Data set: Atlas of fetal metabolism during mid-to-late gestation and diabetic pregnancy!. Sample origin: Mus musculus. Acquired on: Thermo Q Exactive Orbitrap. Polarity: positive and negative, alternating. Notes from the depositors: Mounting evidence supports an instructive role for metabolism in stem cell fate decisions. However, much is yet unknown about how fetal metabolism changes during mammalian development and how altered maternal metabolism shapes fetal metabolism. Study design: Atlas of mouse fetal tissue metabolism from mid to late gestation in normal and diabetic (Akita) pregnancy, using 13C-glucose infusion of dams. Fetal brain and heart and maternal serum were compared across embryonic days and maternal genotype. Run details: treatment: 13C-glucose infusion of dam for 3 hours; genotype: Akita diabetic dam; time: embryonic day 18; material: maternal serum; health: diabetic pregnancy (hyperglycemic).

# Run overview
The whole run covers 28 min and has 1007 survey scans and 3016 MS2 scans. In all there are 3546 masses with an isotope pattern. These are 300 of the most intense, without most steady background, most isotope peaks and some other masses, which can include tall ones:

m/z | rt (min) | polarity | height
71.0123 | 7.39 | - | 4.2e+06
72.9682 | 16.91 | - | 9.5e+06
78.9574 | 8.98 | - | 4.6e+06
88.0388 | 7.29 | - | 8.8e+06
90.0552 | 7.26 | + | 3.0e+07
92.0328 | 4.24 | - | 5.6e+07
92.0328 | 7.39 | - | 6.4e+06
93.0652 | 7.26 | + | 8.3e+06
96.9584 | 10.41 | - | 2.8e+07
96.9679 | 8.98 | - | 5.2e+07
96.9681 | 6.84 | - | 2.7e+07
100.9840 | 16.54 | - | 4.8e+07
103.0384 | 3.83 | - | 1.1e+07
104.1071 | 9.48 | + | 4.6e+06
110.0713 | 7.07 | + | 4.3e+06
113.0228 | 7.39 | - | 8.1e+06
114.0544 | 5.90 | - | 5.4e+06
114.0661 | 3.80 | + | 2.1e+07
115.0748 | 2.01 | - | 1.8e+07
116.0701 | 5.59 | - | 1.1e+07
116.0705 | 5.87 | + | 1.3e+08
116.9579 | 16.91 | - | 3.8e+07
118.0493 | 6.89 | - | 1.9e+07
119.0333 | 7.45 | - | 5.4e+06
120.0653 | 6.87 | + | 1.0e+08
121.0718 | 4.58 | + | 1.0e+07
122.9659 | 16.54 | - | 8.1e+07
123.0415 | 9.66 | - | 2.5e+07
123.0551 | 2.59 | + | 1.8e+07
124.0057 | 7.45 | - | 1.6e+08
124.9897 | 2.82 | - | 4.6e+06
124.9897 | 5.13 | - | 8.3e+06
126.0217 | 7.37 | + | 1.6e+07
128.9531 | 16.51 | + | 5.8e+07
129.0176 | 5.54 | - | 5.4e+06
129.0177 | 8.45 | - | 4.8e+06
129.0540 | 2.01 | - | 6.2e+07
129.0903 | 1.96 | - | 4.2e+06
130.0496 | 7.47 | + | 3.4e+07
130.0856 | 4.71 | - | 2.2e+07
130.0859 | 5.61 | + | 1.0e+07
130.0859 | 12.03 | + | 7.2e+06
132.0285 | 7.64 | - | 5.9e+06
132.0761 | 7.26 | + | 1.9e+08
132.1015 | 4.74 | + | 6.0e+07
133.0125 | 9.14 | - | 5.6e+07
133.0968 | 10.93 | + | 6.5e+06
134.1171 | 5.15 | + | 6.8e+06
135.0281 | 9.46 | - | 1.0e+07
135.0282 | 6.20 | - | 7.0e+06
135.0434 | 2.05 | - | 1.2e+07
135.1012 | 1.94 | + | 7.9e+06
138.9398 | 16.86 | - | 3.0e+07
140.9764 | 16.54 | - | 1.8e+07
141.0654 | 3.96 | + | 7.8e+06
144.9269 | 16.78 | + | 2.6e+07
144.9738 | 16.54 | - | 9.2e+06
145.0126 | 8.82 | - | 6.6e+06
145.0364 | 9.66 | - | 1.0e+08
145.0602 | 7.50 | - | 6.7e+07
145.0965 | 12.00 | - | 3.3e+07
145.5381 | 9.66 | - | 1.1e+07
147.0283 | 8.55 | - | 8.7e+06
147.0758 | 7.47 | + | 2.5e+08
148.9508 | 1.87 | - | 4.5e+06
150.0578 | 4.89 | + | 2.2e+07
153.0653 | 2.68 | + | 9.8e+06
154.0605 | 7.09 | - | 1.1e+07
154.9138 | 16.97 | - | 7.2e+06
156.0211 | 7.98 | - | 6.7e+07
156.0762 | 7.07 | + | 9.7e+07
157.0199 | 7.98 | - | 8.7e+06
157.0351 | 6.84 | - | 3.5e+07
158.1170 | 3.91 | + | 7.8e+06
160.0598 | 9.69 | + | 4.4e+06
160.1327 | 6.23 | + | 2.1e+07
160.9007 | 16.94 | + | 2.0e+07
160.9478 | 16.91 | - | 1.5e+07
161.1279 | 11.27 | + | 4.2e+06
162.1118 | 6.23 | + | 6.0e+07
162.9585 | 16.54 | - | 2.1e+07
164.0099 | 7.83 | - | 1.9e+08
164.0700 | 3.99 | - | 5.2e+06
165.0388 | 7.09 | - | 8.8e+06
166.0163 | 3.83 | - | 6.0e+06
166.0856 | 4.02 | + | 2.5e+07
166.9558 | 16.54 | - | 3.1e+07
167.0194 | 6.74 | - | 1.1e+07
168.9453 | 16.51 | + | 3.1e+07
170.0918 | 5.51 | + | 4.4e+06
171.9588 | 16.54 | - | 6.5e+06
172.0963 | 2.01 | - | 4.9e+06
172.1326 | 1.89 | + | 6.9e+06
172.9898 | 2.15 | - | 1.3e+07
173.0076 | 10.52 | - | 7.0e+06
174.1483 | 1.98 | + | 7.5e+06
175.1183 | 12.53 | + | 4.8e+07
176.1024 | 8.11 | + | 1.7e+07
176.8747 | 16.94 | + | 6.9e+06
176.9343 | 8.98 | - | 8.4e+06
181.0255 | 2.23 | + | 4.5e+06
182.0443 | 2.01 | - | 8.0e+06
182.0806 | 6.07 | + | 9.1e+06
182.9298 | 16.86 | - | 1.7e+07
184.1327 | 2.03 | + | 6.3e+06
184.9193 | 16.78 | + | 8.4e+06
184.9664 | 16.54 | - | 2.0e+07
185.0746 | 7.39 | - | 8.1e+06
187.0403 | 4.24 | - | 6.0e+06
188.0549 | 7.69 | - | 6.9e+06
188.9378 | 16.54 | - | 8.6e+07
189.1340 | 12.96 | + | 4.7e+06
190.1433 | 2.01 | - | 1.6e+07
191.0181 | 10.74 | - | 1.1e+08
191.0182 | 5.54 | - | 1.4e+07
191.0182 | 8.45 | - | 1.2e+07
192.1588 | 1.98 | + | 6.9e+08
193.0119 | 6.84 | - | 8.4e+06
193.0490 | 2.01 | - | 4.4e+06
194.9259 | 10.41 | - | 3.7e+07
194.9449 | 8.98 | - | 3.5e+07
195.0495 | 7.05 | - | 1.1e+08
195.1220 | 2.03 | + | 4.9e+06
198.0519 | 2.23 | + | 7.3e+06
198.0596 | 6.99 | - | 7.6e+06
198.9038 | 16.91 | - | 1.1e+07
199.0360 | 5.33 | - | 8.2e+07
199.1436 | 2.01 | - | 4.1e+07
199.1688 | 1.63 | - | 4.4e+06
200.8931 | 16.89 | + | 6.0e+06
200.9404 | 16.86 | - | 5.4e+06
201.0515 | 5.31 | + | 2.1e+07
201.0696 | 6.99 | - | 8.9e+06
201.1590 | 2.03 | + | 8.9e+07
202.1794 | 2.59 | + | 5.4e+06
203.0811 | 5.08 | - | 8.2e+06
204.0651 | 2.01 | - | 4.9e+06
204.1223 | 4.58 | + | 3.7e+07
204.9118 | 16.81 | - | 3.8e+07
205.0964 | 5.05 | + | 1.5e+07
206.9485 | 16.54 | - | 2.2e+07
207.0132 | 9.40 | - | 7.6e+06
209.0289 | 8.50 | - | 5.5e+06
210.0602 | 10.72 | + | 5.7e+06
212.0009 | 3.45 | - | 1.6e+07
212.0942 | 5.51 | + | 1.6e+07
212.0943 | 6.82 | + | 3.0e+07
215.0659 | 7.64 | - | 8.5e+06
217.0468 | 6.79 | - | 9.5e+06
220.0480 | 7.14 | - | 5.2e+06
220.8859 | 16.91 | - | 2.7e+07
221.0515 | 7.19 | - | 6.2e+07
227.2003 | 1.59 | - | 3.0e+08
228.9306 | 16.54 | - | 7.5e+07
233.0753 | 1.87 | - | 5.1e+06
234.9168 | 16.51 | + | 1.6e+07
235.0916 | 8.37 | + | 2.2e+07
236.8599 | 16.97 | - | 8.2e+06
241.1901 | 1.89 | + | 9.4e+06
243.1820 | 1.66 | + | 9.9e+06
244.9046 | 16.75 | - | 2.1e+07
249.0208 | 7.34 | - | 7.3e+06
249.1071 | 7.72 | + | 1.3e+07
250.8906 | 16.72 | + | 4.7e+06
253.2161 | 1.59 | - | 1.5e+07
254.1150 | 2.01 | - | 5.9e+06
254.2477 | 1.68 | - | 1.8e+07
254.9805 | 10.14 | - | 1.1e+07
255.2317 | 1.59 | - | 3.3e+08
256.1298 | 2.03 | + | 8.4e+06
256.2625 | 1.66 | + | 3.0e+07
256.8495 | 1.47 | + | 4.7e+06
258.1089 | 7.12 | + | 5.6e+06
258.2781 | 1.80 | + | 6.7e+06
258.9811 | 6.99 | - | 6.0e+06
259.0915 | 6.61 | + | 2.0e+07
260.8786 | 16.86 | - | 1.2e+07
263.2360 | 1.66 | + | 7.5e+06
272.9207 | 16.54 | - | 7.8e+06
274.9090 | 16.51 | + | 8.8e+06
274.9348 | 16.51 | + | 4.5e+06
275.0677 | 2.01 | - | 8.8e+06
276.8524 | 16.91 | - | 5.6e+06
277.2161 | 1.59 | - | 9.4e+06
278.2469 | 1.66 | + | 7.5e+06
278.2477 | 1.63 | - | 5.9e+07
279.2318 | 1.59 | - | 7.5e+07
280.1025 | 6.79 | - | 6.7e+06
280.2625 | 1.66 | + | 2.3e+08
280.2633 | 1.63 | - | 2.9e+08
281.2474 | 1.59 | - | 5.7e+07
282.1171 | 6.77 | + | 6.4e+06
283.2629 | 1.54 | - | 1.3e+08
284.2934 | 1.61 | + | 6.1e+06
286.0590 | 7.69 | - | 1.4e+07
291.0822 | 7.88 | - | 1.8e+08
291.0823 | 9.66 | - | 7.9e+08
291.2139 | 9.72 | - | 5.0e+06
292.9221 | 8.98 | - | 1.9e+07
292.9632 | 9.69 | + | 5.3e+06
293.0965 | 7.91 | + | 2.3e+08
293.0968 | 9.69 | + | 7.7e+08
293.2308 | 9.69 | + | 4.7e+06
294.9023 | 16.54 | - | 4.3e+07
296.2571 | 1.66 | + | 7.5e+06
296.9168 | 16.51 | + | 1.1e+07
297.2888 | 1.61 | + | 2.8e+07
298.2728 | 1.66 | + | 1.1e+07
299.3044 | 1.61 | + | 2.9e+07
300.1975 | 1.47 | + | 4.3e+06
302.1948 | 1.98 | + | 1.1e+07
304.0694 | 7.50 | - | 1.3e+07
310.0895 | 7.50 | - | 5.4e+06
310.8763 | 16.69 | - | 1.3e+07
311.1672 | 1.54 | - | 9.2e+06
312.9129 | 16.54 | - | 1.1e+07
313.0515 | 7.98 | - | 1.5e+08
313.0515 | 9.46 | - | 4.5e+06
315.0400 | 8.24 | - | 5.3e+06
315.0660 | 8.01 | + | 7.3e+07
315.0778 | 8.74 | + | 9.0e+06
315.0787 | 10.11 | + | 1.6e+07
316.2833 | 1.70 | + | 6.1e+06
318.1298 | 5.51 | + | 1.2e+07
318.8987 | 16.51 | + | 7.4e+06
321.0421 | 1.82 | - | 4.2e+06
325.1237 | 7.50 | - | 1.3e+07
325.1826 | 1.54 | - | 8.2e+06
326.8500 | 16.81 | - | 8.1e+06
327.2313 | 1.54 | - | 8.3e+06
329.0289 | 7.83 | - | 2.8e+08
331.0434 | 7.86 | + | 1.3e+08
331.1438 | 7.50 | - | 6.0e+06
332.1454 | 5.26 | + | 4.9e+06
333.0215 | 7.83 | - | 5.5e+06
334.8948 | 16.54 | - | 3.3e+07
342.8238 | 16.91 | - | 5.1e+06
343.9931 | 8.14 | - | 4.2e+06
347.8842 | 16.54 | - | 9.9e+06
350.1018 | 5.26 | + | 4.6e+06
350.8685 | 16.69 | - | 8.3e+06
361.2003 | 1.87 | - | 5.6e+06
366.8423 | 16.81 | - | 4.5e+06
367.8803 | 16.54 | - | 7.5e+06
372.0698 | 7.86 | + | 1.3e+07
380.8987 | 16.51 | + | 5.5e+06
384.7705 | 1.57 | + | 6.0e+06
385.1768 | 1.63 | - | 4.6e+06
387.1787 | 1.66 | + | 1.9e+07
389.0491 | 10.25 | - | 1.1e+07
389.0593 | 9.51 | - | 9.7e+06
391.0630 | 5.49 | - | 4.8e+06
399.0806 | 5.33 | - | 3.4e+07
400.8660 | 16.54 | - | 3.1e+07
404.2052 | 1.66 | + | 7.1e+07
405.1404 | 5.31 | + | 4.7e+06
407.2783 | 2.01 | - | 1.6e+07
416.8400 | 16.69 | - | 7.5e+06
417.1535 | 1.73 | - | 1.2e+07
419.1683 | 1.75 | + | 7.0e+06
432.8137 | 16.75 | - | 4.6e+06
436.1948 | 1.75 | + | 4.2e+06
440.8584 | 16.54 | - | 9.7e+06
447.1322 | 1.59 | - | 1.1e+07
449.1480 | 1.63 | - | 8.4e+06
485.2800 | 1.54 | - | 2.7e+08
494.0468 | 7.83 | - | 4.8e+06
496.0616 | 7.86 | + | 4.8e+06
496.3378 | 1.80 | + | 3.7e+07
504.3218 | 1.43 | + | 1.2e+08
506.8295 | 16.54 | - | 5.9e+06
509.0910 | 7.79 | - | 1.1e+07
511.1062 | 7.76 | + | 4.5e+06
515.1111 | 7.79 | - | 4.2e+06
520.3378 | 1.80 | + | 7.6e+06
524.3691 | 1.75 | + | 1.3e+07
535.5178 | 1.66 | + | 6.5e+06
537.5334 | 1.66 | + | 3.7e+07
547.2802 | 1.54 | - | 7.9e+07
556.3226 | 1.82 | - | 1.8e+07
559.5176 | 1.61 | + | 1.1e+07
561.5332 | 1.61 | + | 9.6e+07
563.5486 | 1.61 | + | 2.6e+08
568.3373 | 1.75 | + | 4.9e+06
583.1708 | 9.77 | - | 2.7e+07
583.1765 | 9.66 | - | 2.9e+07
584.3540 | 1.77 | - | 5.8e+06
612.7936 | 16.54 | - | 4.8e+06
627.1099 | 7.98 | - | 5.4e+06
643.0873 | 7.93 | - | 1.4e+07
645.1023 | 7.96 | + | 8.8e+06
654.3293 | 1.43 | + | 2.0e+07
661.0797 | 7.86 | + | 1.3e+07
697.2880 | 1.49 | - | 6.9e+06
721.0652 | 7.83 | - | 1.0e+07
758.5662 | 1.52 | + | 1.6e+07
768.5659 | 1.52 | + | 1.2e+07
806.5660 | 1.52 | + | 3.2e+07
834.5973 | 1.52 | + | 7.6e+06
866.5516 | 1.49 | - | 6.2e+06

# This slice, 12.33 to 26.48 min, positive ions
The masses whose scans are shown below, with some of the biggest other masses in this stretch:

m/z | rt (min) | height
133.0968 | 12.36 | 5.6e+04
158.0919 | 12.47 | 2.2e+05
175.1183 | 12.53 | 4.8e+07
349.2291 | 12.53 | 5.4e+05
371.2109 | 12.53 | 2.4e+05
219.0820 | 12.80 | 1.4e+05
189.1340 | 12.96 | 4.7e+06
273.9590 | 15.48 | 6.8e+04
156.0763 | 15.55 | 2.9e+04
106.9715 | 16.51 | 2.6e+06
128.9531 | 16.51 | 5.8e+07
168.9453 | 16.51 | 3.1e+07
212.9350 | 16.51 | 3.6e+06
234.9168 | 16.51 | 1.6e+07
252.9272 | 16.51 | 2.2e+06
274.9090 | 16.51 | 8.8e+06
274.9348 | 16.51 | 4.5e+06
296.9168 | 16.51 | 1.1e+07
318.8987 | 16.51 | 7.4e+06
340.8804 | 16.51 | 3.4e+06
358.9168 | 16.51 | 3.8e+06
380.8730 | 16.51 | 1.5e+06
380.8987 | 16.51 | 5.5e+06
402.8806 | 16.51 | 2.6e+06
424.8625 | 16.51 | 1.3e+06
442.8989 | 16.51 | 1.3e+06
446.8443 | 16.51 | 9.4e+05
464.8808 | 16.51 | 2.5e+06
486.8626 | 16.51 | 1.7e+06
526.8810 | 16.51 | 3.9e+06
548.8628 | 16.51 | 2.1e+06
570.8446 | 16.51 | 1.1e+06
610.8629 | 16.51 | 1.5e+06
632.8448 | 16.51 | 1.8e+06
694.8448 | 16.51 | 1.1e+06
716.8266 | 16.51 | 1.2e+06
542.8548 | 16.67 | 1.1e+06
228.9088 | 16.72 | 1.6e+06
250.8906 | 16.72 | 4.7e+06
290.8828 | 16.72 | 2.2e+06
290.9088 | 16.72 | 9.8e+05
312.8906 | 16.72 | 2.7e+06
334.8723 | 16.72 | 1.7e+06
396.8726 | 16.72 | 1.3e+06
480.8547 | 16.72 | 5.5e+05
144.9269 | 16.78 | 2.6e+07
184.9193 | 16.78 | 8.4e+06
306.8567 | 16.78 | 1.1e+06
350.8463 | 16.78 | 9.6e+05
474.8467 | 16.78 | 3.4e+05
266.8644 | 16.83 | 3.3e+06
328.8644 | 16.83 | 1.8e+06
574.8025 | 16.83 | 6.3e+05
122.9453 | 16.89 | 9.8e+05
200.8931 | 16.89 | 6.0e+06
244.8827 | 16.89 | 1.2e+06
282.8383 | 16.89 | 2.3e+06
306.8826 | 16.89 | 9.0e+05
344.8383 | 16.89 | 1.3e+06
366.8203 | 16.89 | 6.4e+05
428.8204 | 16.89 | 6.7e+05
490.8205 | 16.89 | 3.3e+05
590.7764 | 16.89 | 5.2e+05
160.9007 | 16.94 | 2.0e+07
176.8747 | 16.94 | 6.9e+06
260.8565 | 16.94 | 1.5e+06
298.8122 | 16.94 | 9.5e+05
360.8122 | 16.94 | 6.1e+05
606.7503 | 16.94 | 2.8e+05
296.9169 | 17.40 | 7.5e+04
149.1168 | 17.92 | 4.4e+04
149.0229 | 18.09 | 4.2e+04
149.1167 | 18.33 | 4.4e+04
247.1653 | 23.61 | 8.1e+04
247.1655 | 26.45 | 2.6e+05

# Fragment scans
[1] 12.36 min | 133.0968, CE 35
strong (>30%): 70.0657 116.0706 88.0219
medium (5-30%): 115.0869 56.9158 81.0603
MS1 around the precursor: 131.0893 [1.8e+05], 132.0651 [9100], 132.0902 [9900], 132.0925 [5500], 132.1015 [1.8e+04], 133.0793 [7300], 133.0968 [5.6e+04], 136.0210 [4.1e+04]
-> Ion C5H13N2O2+, likely [M+H]+ of C5H12N2O2; structure open. Estimated probability 0.95. Class: Carboxylic acids and derivatives.
Structure candidates for C5H12N2O2 [M+H]+, most likely first: Ornithine, NCCCC(N)C(=O)O 26%; none of these 74%

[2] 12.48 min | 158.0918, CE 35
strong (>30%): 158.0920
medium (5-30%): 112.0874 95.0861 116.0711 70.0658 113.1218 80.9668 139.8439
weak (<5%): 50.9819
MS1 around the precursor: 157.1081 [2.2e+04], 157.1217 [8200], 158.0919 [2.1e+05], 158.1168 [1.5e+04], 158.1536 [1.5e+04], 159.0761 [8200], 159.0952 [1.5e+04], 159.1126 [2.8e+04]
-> Composition C6H12N3O2+; not identified further. This ion alone may not settle the call. Estimated probability 0.98.

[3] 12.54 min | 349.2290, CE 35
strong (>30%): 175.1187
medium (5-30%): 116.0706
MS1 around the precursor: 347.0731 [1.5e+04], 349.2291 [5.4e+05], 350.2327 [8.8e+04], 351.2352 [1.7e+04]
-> Composition C12H29N8O4+; not identified further. Estimated probability 0.99. Class: Carboxylic acids and derivatives.

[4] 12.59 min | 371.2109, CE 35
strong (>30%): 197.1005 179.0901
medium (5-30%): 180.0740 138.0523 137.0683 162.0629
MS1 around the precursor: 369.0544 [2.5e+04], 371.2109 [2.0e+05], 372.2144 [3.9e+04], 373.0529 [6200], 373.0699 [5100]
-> Composition C12H28N8NaO4+; not identified further. Estimated probability 0.98. Class: Carboxylic acids and derivatives.

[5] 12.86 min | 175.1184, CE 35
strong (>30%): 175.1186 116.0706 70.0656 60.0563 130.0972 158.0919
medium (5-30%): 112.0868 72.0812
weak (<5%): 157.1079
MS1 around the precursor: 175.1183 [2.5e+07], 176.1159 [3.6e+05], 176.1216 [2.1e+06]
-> Level 2: Arginine | C6H14N4O2 | [M+H]+ | N=C(N)NCCCC(N)C(=O)O. Belongs to Organic acids and derivatives > Carboxylic acids and derivatives.

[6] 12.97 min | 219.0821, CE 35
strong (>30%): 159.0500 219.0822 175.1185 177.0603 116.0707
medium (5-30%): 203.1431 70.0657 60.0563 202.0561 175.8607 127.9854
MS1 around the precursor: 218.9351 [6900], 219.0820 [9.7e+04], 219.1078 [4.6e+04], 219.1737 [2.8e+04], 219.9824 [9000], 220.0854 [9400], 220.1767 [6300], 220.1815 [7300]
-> Mass differences fit NH3 to 202.0561. By mass alone: 70.0657 C4H8N+. Possible markers: 70.0657 (proline immonium).

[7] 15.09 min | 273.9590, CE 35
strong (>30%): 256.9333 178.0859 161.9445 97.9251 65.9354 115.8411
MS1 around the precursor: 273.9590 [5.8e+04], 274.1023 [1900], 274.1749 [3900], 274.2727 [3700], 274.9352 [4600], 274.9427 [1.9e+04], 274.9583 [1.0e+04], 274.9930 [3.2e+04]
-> Reads as inorganic or metal-containing ion. Estimated probability 0.65.

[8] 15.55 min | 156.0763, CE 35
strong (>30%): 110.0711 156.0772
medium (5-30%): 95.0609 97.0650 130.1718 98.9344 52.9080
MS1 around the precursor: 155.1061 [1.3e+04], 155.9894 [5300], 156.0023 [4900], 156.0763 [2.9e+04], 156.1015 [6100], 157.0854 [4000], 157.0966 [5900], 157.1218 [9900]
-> Assigned ions: 110.0711 C5H8N3+, 95.0609 C5H7N2+. Ion C6H10N3O2+, likely [M+H]+ of C6H9N3O2; structure open. Estimated probability 0.90. Class: Carboxylic acids and derivatives.
Structure candidates for C6H9N3O2 [M+H]+, most likely first: histidine, NC(Cc1c[nH]cn1)C(=O)O 48%; 2-amino-1,3-diazabicyclo[3.2.0]hept-2-ene-7-carboxylic acid, NC1=NCC2CC(C(=O)O)N12 7%; Cc1ncc(N)n1CC(=O)O (in silico) 5%; none of these 40%

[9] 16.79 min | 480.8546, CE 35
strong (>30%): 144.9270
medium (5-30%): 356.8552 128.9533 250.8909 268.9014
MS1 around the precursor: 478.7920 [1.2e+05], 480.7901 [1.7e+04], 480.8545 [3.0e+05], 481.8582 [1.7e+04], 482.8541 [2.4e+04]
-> Reads as inorganic or metal-containing ion. Estimated probability 0.80.

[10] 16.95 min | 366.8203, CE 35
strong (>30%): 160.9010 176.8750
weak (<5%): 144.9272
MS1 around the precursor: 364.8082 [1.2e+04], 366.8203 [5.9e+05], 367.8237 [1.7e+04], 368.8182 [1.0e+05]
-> Reads as inorganic or metal-containing ion. Estimated probability 0.80.

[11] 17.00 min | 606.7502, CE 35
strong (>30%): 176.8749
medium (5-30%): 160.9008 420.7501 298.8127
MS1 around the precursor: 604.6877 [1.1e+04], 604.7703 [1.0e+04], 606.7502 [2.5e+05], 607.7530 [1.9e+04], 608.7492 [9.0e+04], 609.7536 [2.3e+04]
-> Reads as inorganic or metal-containing ion. Estimated probability 0.80.

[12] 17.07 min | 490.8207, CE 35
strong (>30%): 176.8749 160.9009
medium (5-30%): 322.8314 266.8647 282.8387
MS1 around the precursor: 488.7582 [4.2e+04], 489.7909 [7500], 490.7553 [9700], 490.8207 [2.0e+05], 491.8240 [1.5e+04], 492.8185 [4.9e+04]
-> Reads as inorganic or metal-containing ion. Estimated probability 0.80.

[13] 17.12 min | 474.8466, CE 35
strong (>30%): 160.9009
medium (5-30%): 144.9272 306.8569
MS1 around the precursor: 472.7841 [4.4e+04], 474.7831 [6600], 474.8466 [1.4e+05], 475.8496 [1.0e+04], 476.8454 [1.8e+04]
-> Reads as inorganic or metal-containing ion. Estimated probability 0.80.

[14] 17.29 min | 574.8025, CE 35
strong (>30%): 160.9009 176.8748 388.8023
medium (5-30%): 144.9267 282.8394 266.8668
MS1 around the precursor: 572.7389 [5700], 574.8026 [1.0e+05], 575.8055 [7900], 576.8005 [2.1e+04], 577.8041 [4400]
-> Reads as inorganic or metal-containing ion. Estimated probability 0.80.

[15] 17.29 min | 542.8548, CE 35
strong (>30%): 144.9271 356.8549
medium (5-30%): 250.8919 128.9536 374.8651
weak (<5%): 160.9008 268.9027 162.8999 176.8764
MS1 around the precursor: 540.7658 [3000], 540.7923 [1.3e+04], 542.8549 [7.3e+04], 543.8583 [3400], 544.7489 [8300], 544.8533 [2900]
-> Reads as inorganic or metal-containing ion. Estimated probability 0.80.

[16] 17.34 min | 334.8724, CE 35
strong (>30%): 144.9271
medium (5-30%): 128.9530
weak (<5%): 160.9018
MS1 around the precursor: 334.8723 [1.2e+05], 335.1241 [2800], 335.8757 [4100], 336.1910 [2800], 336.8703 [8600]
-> Reads as inorganic or metal-containing ion. Estimated probability 0.80.

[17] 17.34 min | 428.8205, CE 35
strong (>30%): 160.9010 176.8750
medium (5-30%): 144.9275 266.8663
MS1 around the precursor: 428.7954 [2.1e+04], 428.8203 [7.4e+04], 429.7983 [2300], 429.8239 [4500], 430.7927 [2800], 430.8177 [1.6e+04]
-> Reads as inorganic or metal-containing ion. Estimated probability 0.80.

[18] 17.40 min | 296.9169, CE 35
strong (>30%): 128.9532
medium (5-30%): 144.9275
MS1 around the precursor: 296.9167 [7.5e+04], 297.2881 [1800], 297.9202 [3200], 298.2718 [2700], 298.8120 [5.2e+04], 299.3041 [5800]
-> Reads as inorganic or metal-containing ion. Estimated probability 0.65.

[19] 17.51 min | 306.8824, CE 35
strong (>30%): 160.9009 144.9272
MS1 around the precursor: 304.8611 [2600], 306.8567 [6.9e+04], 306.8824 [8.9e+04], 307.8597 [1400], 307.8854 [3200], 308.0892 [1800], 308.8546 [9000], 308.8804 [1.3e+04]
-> Reads as inorganic or metal-containing ion. Estimated probability 0.80.

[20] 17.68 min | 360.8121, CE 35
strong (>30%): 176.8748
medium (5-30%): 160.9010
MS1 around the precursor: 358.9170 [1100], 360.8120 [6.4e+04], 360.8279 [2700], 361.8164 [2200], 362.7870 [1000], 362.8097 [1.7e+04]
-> Reads as inorganic or metal-containing ion. A better scan would help confirm this. Estimated probability 0.78.

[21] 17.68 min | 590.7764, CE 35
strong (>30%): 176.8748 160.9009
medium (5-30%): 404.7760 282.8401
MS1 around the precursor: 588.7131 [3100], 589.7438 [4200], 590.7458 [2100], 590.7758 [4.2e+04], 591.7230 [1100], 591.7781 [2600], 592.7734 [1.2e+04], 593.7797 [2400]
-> Reads as inorganic or metal-containing ion. Estimated probability 0.80.

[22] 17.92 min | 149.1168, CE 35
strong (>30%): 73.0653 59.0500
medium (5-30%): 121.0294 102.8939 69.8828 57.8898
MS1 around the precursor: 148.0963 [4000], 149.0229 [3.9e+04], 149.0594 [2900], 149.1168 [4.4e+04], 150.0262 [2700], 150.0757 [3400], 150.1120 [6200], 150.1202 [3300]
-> Ion C7H17O3+, likely [M+H]+ of C7H16O3; structure open. Estimated probability 0.97. Class: Organooxygen compounds.
Structure candidates for C7H16O3 [M+H]+, most likely first: 1-(1-methoxypropan-2-yloxy)propan-2-ol, COCC(C)OCC(C)O 21%; 2-(2-methoxypropoxy)propan-1-ol, COC(C)COC(C)CO 3%; none of these 76%

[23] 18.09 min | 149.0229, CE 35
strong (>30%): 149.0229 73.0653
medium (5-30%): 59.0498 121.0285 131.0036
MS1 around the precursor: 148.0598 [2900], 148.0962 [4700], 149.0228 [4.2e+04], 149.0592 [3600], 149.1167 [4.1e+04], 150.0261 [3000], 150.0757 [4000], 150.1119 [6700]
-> Ion formula probably C8H5O3+. The spectrum may be mixed.

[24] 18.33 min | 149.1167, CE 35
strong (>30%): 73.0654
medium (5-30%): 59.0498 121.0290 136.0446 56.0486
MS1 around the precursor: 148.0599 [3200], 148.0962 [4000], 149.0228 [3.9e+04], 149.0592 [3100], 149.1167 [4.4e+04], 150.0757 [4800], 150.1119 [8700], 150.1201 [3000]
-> Assigned ions: 73.0654 C4H9O+, 59.0498 C3H7O+. Ion C7H17O3+, likely [M+H]+ of C7H16O3; structure open. Estimated probability 0.98. Class: Organooxygen compounds.
Structure candidates for C7H16O3 [M+H]+, most likely first: 1-(1-methoxypropan-2-yloxy)propan-2-ol, COCC(C)OCC(C)O 21%; 2-(2-methoxypropoxy)propan-1-ol, COC(C)COC(C)CO 3%; none of these 76%

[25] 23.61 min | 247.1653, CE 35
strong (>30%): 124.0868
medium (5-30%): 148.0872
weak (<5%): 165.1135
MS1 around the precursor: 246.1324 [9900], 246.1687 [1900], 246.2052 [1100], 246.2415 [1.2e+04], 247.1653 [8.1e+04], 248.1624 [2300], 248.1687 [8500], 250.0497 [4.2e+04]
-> Composition C12H19N6+; not identified further. This ion alone may not settle the call. Estimated probability 0.94.

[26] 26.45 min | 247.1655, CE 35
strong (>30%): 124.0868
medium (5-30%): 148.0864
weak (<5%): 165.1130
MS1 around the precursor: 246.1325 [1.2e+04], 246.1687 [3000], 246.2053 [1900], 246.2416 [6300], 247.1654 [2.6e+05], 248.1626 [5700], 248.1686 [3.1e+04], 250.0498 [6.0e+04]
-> Composition C12H19N6+; not identified further. This ion alone may not settle the call. Estimated probability 0.98.

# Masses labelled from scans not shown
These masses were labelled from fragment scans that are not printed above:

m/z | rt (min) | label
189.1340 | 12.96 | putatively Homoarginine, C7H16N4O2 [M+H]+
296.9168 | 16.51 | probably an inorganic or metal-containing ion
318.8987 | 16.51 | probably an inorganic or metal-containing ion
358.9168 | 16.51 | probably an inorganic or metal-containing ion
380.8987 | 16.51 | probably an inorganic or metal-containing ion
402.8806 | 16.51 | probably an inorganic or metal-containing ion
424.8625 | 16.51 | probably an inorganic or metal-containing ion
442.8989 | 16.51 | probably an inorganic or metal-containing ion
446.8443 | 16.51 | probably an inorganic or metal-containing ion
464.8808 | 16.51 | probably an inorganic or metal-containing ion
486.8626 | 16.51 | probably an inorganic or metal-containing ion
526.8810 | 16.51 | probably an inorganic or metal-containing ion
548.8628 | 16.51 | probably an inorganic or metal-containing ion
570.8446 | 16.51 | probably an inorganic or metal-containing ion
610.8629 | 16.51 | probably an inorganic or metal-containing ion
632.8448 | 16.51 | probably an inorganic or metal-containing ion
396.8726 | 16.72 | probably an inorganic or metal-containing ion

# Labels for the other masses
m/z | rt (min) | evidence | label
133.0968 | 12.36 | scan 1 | probably C5H12N2O2 [M+H]+
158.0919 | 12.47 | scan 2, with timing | probably [M+H-NH3]+ of the molecule that gives 175.1183 (putatively Arginine)
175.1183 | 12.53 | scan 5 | putatively Arginine, C6H14N4O2 [M+H]+
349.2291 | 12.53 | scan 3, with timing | probably [2M+H]+ of the molecule that gives 175.1183 (putatively Arginine)
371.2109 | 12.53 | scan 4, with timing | probably [2M+Na]+ of the molecule that gives 175.1183 (putatively Arginine)
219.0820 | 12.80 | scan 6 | unknown
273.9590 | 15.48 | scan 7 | probably an inorganic or metal-containing ion
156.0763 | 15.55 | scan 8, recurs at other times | probably C6H9N3O2 [M+H]+ (perhaps background, or a peak's tail)
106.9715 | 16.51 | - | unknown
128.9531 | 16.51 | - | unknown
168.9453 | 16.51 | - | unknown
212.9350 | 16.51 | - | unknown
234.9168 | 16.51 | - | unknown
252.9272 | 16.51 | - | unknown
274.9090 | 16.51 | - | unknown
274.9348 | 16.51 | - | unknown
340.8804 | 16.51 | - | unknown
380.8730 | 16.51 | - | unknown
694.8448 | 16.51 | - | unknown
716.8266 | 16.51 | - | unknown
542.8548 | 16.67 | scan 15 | probably an inorganic or metal-containing ion
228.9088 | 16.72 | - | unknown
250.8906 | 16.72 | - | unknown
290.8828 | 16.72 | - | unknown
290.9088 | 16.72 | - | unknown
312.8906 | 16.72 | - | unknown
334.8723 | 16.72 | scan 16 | probably an inorganic or metal-containing ion
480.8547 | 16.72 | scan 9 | probably an inorganic or metal-containing ion
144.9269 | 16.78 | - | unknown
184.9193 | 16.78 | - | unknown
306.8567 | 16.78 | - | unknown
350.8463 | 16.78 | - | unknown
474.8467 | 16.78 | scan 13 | probably an inorganic or metal-containing ion
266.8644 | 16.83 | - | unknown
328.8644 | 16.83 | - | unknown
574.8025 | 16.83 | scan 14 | probably an inorganic or metal-containing ion
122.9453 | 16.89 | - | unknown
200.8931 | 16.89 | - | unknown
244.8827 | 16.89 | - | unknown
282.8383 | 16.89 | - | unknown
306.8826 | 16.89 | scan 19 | probably an inorganic or metal-containing ion
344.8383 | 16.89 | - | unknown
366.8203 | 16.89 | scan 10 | probably an inorganic or metal-containing ion
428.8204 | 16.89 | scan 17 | probably an inorganic or metal-containing ion
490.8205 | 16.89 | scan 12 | probably an inorganic or metal-containing ion
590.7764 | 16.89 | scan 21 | probably an inorganic or metal-containing ion
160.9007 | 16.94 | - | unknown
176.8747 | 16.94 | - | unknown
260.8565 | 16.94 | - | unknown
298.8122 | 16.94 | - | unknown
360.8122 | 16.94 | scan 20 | probably an inorganic or metal-containing ion
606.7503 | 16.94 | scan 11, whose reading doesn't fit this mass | unknown
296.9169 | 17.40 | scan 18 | probably an inorganic or metal-containing ion
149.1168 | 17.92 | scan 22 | probably C7H16O3 [M+H]+
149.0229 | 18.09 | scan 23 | tentatively C8H5O3+ (the spectrum may be mixed)
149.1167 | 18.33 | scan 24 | probably C7H16O3 [M+H]+
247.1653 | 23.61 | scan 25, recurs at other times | probably C12H19N6+ (perhaps background, or a peak's tail)
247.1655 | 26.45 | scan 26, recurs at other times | probably C12H19N6+ (perhaps background, or a peak's tail)

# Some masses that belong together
- At 12.53 min, 4 masses probably come from one molecule, putatively Arginine (C6H14N4O2): 175.1183 [M+H]+, 349.2291 [2M+H]+, 371.2109 [2M+Na]+ and 158.0919 [M+H-NH3]+.